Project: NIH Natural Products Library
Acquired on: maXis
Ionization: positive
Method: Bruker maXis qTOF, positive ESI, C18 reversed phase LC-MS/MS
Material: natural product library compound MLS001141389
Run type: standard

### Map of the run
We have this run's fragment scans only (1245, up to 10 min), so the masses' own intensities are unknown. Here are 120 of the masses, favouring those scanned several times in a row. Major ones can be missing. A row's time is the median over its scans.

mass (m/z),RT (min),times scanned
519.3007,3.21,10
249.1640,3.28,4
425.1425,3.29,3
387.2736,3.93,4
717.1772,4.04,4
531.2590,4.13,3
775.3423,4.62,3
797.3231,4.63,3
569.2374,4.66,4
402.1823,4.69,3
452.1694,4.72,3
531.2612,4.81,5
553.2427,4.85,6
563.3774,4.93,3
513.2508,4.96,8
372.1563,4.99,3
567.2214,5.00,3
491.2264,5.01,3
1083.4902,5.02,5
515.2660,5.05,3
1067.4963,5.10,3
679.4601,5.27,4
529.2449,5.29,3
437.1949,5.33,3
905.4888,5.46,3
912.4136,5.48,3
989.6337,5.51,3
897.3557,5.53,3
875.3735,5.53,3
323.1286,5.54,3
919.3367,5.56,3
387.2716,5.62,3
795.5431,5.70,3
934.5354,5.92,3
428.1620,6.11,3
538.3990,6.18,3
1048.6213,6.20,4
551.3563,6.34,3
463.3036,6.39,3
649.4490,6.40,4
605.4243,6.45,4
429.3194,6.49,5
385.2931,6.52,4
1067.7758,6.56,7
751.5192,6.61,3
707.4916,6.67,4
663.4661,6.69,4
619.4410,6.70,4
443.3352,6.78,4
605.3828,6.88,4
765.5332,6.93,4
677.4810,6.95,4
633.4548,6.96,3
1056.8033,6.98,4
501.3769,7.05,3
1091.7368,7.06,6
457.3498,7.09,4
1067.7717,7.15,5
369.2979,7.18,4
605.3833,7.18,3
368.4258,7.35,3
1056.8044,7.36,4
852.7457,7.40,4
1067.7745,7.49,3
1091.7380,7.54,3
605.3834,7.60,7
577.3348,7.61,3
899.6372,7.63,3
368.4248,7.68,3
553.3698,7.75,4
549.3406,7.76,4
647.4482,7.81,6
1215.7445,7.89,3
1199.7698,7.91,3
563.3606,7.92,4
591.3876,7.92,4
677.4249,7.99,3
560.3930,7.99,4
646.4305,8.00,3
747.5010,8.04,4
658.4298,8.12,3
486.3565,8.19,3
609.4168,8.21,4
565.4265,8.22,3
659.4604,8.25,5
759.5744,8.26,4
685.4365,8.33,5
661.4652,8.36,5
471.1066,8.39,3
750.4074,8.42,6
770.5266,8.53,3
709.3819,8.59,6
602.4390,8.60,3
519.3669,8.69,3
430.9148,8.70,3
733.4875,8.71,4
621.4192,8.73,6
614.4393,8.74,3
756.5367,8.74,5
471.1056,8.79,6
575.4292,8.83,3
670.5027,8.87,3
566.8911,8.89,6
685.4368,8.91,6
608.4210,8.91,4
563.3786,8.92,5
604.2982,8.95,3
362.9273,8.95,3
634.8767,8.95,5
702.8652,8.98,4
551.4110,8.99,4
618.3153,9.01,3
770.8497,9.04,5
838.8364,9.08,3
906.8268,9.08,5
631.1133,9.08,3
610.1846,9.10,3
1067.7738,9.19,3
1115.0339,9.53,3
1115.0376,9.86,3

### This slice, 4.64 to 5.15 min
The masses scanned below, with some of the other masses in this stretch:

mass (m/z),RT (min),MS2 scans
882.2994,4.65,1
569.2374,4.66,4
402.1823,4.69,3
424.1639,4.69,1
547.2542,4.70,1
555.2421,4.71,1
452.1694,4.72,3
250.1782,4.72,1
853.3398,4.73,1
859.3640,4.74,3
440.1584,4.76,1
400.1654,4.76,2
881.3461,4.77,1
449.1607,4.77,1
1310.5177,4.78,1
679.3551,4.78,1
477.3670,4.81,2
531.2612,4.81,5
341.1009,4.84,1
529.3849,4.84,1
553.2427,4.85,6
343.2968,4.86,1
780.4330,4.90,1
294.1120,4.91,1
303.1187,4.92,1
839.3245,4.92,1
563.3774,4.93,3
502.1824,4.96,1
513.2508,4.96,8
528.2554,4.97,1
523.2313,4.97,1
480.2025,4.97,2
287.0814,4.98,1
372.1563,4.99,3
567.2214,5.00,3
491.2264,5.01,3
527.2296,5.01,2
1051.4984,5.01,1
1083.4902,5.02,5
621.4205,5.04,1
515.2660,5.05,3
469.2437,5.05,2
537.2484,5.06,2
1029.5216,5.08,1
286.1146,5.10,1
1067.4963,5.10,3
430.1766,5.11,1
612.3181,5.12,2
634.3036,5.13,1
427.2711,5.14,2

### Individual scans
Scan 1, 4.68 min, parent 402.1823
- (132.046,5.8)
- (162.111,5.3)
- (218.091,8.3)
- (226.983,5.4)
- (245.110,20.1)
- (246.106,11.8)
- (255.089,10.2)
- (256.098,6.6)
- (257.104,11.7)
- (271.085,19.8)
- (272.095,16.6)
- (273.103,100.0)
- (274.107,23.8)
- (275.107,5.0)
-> [M+H]+ of C24H23N3O3, probably O=C(NCC1CCCO1)C1Cc2c([nH]c3ccccc23)C2c3ccccc3C(=O)N12. (p = 0.72). Likely class: Indoles and derivatives.
Peak assignments: 132.046 = C8H6NO+; 218.091 = C11H12N3O2+; 245.110 = C17H13N2+; 246.106 = C16H12N3+; 256.098 = C15H14NO3+; 271.085 = C18H11N2O+; 273.103 = C18H13N2O+ from *C1Cc2c([nH]c3ccccc23)C2c3ccccc3C(=O)N12
Chance of each structure for C24H23N3O3 [M+H]+: O=C(NCC1CCCO1)C1Cc2c([nH]c3ccccc23)C2c3ccccc3C(=O)N12 (0.72); something else (0.28)

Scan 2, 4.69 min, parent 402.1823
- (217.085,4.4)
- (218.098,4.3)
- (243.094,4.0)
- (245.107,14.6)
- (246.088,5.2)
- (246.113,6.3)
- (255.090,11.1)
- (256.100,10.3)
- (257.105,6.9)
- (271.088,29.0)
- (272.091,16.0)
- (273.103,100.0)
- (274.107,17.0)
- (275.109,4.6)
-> [M+H]+ of C24H23N3O3; best candidate, uncertain: O=C(NCC1CCCO1)C1Cc2c([nH]c3ccccc23)C2c3ccccc3C(=O)N12. (p = 0.63).
Peak assignments: 217.085 = C13H13O3+; 218.098 = C16H12N+; 245.107 = C17H13N2+; 246.088 = C12H12N3O3+; 255.090 = C18H11N2+; 271.088 = C18H11N2O+; 273.103 = C18H13N2O+
Chance of each structure for C24H23N3O3 [M+H]+: O=C(NCC1CCCO1)C1Cc2c([nH]c3ccccc23)C2c3ccccc3C(=O)N12 (0.63); something else (0.37)

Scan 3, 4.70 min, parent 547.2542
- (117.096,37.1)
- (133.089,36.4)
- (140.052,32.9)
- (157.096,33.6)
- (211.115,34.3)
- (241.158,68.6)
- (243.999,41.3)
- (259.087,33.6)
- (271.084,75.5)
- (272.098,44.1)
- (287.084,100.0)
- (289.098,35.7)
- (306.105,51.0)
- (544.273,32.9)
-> Best formula C33H33F3N2O2 as [M+H]+; not identified further.

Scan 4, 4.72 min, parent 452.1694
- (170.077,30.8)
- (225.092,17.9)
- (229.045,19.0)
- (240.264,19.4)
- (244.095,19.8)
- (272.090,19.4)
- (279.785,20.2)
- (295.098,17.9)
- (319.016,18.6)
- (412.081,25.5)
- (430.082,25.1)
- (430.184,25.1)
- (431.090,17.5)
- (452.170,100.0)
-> Ion formula probably C23H27NNaO7+. Another ion of the same compound would help confirm this.

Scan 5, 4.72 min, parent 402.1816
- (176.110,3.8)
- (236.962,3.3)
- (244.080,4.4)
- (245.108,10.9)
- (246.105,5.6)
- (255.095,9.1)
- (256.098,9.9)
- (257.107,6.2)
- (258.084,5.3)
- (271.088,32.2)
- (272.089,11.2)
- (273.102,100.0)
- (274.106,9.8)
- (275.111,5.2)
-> [M+H]+ of C24H23N3O3; best candidate, uncertain: O=C(NCC1CCCO1)C1Cc2c([nH]c3ccccc23)C2c3ccccc3C(=O)N12. (p = 0.62).
Peak assignments: 245.108 = C17H13N2+; 246.105 = C16H12N3+; 255.095 = C18H11N2+; 256.098 = C15H14NO3+; 257.107 = C18H13N2+; 271.088 = C18H11N2O+; 273.102 = C18H13N2O+
Chance of each structure for C24H23N3O3 [M+H]+: O=C(NCC1CCCO1)C1Cc2c([nH]c3ccccc23)C2c3ccccc3C(=O)N12 (0.62); something else (0.38)

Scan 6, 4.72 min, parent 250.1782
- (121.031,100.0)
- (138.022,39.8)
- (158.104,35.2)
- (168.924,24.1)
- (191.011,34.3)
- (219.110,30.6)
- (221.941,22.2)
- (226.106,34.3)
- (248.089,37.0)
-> Ion formula probably C13H25NNaO2+. Another ion of the same compound would help confirm this. Much of the strong signal is not assigned to this ion.

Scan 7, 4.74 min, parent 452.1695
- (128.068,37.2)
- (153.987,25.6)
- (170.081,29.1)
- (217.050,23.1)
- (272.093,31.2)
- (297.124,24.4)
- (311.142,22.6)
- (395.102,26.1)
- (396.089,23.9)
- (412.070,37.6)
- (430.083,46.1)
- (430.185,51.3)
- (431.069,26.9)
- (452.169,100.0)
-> Ion formula probably C23H27NNaO7+. Another ion of the same compound would help confirm this.

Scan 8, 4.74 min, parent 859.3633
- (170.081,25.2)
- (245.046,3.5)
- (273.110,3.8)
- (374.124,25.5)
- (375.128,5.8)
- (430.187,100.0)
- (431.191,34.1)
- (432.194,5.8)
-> Ion formula probably C46H55N2O14+. Another ion of the same compound would help confirm this. (p = 0.55).
Peak assignments: 170.081 = C8H12NO3+; 374.124 = C19H20NO7+; 430.187 = C23H28NO7+

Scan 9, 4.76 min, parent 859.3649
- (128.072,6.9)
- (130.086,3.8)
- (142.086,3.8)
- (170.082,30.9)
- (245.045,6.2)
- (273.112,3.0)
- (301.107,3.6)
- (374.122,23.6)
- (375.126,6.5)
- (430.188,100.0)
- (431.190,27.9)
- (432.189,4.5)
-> Tentatively Cc1c(C)c2c(OCC(=O)N3CCCC3C(=O)O)cc3c(c2oc1=O)CCC(C)(C)O3 or a related isomer (C23H27NO7, [2M+H]+). Another ion of the same compound would help confirm this. (p = 0.64).
Peak assignments: 128.072 = C6H10NO2+; 170.082 = C8H12NO3+; 245.045 = C13H9O5+; 430.188 = C23H28NO7+; 432.189 = C19H30NO10+

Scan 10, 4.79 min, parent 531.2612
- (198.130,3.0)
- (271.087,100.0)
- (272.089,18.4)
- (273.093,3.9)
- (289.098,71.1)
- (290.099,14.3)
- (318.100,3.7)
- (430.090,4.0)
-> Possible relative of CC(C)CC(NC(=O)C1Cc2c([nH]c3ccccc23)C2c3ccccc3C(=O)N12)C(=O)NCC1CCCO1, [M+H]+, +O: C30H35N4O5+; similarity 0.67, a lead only.

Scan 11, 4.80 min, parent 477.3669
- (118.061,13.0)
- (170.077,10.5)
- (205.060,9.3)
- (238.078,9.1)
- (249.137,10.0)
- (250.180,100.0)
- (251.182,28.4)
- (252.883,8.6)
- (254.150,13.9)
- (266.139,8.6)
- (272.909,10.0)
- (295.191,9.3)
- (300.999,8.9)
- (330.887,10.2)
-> Formula candidates: C28H49N2O4+ 0.10.

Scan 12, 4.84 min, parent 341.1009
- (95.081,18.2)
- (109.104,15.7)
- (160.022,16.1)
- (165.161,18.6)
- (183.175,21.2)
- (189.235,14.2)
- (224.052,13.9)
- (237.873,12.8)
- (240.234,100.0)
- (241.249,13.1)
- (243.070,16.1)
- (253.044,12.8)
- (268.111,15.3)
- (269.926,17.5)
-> Ion formula probably C19H17O6+. This scan alone may not settle the call. Much of the strong signal is not assigned to this ion.

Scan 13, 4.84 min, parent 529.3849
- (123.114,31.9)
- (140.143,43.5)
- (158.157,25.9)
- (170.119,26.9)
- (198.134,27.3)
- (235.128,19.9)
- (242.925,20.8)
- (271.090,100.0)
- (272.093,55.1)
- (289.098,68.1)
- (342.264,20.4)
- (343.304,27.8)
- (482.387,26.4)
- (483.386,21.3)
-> Losses from the precursor: CH2O2 to 483.386. By mass alone: 140.143 C9H18N+.

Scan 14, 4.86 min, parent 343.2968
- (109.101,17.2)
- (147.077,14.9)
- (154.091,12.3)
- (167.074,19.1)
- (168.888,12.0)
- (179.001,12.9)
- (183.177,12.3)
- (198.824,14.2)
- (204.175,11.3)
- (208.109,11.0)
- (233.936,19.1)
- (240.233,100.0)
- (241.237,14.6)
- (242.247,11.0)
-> Ion formula probably C19H39N2O3+. (p = 0.80). Likely class: Carboxylic acids and derivatives.
Peak assignments: 109.101 = C8H13+; 147.077 = C5H11N2O3+; 240.233 = C15H30NO+; 242.247 = C15H32NO+

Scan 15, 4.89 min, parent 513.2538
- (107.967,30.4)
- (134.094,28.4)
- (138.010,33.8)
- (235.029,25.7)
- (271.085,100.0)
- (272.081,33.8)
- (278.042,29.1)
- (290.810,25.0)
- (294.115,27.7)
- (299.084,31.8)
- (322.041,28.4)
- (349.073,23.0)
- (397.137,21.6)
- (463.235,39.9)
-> Likely formula C30H32N4O4 ([M+H]+, ion C30H33N4O4+). This scan alone may not settle the call. (p = 0.71).
Peak assignments: 134.094 = C4H12N3O2+; 272.081 = C17H10N3O+; 294.115 = C18H16NO3+; 299.084 = C19H11N2O2+; 463.235 = C26H31N4O4+

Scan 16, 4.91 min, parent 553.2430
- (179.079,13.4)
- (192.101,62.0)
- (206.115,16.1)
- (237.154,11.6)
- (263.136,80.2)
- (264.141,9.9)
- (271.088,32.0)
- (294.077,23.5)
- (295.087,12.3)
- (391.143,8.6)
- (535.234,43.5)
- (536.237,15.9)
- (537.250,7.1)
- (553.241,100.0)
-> Losses from the precursor: H2O to 535.234. Formula candidates: C32H33N4O5+ 0.25.

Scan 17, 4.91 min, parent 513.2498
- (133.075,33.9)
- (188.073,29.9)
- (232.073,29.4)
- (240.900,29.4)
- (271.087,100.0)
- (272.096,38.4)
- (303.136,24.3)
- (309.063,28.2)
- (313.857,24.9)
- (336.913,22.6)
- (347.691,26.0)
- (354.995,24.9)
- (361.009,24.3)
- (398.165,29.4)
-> Likely formula C30H32N4O4 ([M+H]+, ion C30H33N4O4+). This scan alone may not settle the call. (p = 0.73).
Peak assignments: 133.075 = C8H9N2+; 188.073 = C11H10NO2+; 232.073 = C11H10N3O3+; 271.087 = C18H11N2O+; 309.063 = C15H9N4O4+; 398.165 = C28H20N3+

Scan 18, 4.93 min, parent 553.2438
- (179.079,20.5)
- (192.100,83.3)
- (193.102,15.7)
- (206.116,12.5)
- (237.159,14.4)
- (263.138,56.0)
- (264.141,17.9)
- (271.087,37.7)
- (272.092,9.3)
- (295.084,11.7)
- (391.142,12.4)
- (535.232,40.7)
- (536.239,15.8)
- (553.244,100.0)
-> Losses from the precursor: H2O to 535.232. Formula candidates: C32H33N4O5+ 0.25.

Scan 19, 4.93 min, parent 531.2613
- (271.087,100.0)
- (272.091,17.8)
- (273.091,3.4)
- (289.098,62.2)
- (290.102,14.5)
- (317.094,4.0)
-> Ion formula probably C30H35N4O5+. Another ion of the same compound would help confirm this. (p = 0.70).
Peak assignments: 271.087 = C18H11N2O+; 289.098 = C18H13N2O2+; 317.094 = C19H13N2O3+

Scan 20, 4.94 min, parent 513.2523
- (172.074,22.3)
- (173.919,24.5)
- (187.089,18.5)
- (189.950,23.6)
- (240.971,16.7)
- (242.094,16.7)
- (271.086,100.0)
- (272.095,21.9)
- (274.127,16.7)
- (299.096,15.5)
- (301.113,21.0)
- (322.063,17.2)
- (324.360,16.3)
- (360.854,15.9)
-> Likely formula C30H32N4O4 ([M+H]+, ion C30H33N4O4+). This scan alone may not settle the call. (p = 0.73).
Peak assignments: 187.089 = C11H11N2O+; 242.094 = C13H12N3O2+; 299.096 = C18H11N4O+; 301.113 = C18H13N4O+

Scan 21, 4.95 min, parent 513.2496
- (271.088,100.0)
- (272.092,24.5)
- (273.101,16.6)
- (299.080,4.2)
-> Likely formula C30H32N4O4 ([M+H]+, ion C30H33N4O4+). (p = 0.76). Likely class: Carboxylic acids and derivatives.
Peak assignments: 271.088 = C18H11N2O+

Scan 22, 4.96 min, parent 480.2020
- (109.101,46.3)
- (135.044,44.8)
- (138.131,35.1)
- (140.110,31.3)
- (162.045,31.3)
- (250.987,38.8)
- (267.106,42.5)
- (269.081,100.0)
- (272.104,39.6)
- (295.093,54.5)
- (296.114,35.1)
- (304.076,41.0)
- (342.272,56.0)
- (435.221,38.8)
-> [M+H]+ of C27H29NO7; best candidate, uncertain: COc1ccc(-c2cc(=O)oc3cc(OC(C)C(=O)NCC4CCC(C(=O)O)CC4)ccc23)cc1.

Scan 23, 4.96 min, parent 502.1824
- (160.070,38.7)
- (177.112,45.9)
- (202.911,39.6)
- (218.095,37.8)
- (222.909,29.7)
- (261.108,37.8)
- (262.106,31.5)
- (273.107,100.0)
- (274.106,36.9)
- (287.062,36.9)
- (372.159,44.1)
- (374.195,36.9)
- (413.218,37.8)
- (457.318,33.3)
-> Comes out with scan 22, and the two masses fit one molecule, C27H29NO7, as [M+H]+ there and [M+Na]+ here. That would make the ion C27H29NNaO7+.

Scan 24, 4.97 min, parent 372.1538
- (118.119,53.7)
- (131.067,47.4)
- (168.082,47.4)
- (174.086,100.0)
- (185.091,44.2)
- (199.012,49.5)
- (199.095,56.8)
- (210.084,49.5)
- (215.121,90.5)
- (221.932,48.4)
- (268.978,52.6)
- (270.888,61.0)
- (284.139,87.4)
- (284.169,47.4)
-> Tentatively COC(=O)C(C)N1C(=O)N2CCc3c([nH]c4ccc(OC)cc34)C2(C)C1=O or a related isomer (C19H21N3O5, [M+H]+). This scan alone may not settle the call. (p = 0.66).
Peak assignments: 168.082 = C12H10N+; 174.086 = C6H12N3O3+; 185.091 = C8H13N2O3+; 215.121 = C13H15N2O+; 284.139 = C16H18N3O2+

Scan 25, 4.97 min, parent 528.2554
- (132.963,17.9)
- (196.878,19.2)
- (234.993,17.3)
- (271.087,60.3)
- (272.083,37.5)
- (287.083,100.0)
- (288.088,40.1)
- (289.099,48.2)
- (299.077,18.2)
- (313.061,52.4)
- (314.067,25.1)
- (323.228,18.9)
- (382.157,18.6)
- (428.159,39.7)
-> Formula candidates: C29H38NO8+ 0.16.

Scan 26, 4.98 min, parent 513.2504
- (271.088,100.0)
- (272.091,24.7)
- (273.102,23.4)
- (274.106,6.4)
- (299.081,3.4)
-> Likely formula C30H32N4O4 ([M+H]+, ion C30H33N4O4+). (p = 0.78). Likely class: Carboxylic acids and derivatives.
Peak assignments: 271.088 = C18H11N2O+; 273.102 = C18H13N2O+

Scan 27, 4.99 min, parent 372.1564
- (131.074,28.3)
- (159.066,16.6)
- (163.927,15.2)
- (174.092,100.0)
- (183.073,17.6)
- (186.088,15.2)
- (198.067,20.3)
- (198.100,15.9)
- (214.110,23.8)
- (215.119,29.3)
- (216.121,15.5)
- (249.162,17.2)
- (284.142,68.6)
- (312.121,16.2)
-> Likely COC(=O)C(C)N1C(=O)N2CCc3c([nH]c4ccc(OC)cc34)C2(C)C1=O or a close isomer (C19H21N3O5, [M+H]+). (p = 0.71).
Peak assignments: 159.066 = C7H11O4+; 174.092 = C11H12NO+; 186.088 = C7H12N3O3+; 198.067 = C11H8N3O+; 215.119 = C13H15N2O+; 284.142 = C16H18N3O2+; 312.121 = C18H18NO4+

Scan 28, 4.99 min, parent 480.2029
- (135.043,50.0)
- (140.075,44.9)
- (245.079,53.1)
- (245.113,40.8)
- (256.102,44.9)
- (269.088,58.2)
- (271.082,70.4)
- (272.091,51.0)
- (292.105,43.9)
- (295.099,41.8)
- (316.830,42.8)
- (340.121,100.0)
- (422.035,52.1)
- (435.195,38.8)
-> Tentatively COc1ccc(-c2cc(=O)oc3cc(OC(C)C(=O)NCC4CCC(C(=O)O)CC4)ccc23)cc1 or a related isomer (C27H29NO7, [M+H]+). This scan alone may not settle the call. (p = 0.69).
Peak assignments: 135.043 = C8H7O2+; 245.079 = C14H13O4+; 271.082 = C12H15O7+; 272.091 = C15H14NO4+; 295.099 = C18H15O4+; 340.121 = C19H18NO5+
Chance of each structure for C27H29NO7 [M+H]+: COc1ccc(-c2cc(=O)oc3cc(OC(C)C(=O)NCC4CCC(C(=O)O)CC4)ccc23)cc1 (0.32); something else (0.68)

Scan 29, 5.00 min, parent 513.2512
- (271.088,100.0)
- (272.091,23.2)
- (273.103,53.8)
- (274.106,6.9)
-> Ion formula probably C30H33N4O4+. (p = 0.78). Likely class: Carboxylic acids and derivatives.
Peak assignments: 271.088 = C18H11N2O+; 273.103 = C18H13N2O+

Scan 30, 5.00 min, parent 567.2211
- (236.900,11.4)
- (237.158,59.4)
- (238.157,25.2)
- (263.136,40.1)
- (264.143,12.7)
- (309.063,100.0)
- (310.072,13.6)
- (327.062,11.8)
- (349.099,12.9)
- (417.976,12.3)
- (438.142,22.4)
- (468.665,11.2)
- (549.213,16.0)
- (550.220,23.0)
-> Losses from the precursor: H2O to 549.213. Formula candidates: C32H31N4O6+ 0.10.

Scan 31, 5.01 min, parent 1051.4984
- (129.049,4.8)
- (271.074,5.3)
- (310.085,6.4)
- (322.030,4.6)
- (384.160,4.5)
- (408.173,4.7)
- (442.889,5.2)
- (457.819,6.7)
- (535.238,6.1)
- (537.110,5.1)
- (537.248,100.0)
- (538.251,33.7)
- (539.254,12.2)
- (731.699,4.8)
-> Ion formula C60H68N8NaO8+; adduct and structure open. Another ion of the same compound would help confirm this. Much of the strong signal is not assigned to this ion.

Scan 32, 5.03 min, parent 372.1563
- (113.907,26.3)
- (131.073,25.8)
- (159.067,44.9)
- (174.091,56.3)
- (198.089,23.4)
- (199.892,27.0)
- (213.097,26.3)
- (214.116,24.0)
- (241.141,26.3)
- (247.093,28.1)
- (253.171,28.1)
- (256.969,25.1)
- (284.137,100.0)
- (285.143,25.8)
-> Ion formula probably C19H22N3O5+.

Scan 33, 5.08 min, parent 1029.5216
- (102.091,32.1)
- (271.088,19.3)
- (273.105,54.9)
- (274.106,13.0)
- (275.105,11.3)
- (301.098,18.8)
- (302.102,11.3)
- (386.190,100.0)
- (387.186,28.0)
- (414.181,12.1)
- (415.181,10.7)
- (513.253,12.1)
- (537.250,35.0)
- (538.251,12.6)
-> Tentatively CC(C)CC(NC(=O)C1Cc2c([nH]c3ccccc23)C2c3ccccc3C(=O)N12)C(=O)NCC1CCCO1 or a related isomer (C30H34N4O4, [2M+H]+). (p = 0.62). Likely class: Carboxylic acids and derivatives. Another ion of the same compound would help confirm this.
Peak assignments: 102.091 = C5H12NO+

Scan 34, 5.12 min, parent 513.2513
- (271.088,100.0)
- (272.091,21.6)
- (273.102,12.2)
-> Ion formula probably C30H33N4O4+. (p = 0.78). Likely class: Carboxylic acids and derivatives.
Peak assignments: 271.088 = C18H11N2O+

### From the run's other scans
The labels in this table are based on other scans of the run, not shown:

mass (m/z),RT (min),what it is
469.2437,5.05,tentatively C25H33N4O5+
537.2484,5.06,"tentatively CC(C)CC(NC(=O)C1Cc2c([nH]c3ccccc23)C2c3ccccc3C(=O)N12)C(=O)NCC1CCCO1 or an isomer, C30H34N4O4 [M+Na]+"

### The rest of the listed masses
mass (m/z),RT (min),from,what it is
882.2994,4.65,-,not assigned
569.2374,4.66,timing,probably [M+Na]+ of the molecule that gives 547.2542 (C33H33F3N2O2)
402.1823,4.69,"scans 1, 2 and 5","likely O=C(NCC1CCCO1)C1Cc2c([nH]c3ccccc23)C2c3ccccc3C(=O)N12, C24H23N3O3 [M+H]+"
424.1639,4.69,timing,probably [M+Na]+ of the molecule that gives 402.1823 (C24H23N3O3)
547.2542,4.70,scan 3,probably C33H33F3N2O2 [M+H]+
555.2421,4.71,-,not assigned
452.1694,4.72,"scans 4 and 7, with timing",probably [M+Na]+ of the molecule that gives 859.3640 (C23H27NO7)
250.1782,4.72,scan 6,tentatively C13H25NNaO2+ (the spectrum may be mixed)
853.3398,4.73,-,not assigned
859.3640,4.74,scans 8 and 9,"tentatively Cc1c(C)c2c(OCC(=O)N3CCCC3C(=O)O)cc3c(c2oc1=O)CCC(C)(C)O3 or an isomer, C23H27NO7 [2M+H]+"
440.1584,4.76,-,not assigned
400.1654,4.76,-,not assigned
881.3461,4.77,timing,probably [2M+Na]+ of the molecule that gives 859.3640 (C23H27NO7)
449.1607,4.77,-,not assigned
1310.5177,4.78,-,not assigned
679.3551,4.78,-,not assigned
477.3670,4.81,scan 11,not assigned
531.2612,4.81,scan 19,tentatively C30H35N4O5+
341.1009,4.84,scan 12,tentatively C19H17O6+ (the spectrum may be mixed)
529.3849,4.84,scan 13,not assigned
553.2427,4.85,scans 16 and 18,not assigned
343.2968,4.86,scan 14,tentatively C19H39N2O3+
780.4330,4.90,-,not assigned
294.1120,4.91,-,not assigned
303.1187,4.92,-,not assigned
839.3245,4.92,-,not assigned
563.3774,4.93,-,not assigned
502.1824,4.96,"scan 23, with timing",probably [M+Na]+ of the molecule that gives 480.2025 (C27H29NO7)
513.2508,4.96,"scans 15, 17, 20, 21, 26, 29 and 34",probably C30H32N4O4 [M+H]+
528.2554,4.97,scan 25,not assigned
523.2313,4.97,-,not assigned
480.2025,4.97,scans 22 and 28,"tentatively COc1ccc(-c2cc(=O)oc3cc(OC(C)C(=O)NCC4CCC(C(=O)O)CC4)ccc23)cc1, C27H29NO7 [M+H]+"
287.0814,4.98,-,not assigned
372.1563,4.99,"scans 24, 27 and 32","likely COC(=O)C(C)N1C(=O)N2CCc3c([nH]c4ccc(OC)cc34)C2(C)C1=O or an isomer, C19H21N3O5 [M+H]+"
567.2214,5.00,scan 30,not assigned
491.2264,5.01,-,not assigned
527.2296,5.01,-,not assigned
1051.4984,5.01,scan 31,probably C60H68N8NaO8+ (the spectrum may be mixed)
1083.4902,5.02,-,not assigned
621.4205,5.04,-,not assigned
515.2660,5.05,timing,probably [M+H]+ of the molecule that gives 537.2484 (C30H34N4O4)
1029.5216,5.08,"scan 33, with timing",probably [2M+H]+ of the molecule that gives 537.2484 (C30H34N4O4)
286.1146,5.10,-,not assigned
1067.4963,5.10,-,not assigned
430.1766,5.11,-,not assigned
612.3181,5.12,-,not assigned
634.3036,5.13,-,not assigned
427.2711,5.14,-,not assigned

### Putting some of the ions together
- At 4.69 min, 2 masses probably come from one molecule, likely O=C(NCC1CCCO1)C1Cc2c([nH]c3ccccc23)C2c3ccccc3C(=O)N12 (C24H23N3O3): 402.1823 [M+H]+ and 424.1639 [M+Na]+.
- At 4.70 min, 2 masses probably come from one molecule, C33H33F3N2O2: 547.2542 [M+H]+ and 569.2374 [M+Na]+.
- At 4.74 min, 3 masses probably come from one molecule, tentatively Cc1c(C)c2c(OCC(=O)N3CCCC3C(=O)O)cc3c(c2oc1=O)CCC(C)(C)O3 or an isomer (C23H27NO7): 859.3640 [2M+H]+, 452.1694 [M+Na]+ and 881.3461 [2M+Na]+.
- At 4.97 min, 2 masses probably come from one molecule, tentatively COc1ccc(-c2cc(=O)oc3cc(OC(C)C(=O)NCC4CCC(C(=O)O)CC4)ccc23)cc1 (C27H29NO7): 480.2025 [M+H]+ and 502.1824 [M+Na]+.
- At 5.06 min, 3 masses probably come from one molecule, tentatively CC(C)CC(NC(=O)C1Cc2c([nH]c3ccccc23)C2c3ccccc3C(=O)N12)C(=O)NCC1CCCO1 or an isomer (C30H34N4O4): 537.2484 [M+Na]+, 515.2660 [M+H]+ and 1029.5216 [2M+H]+.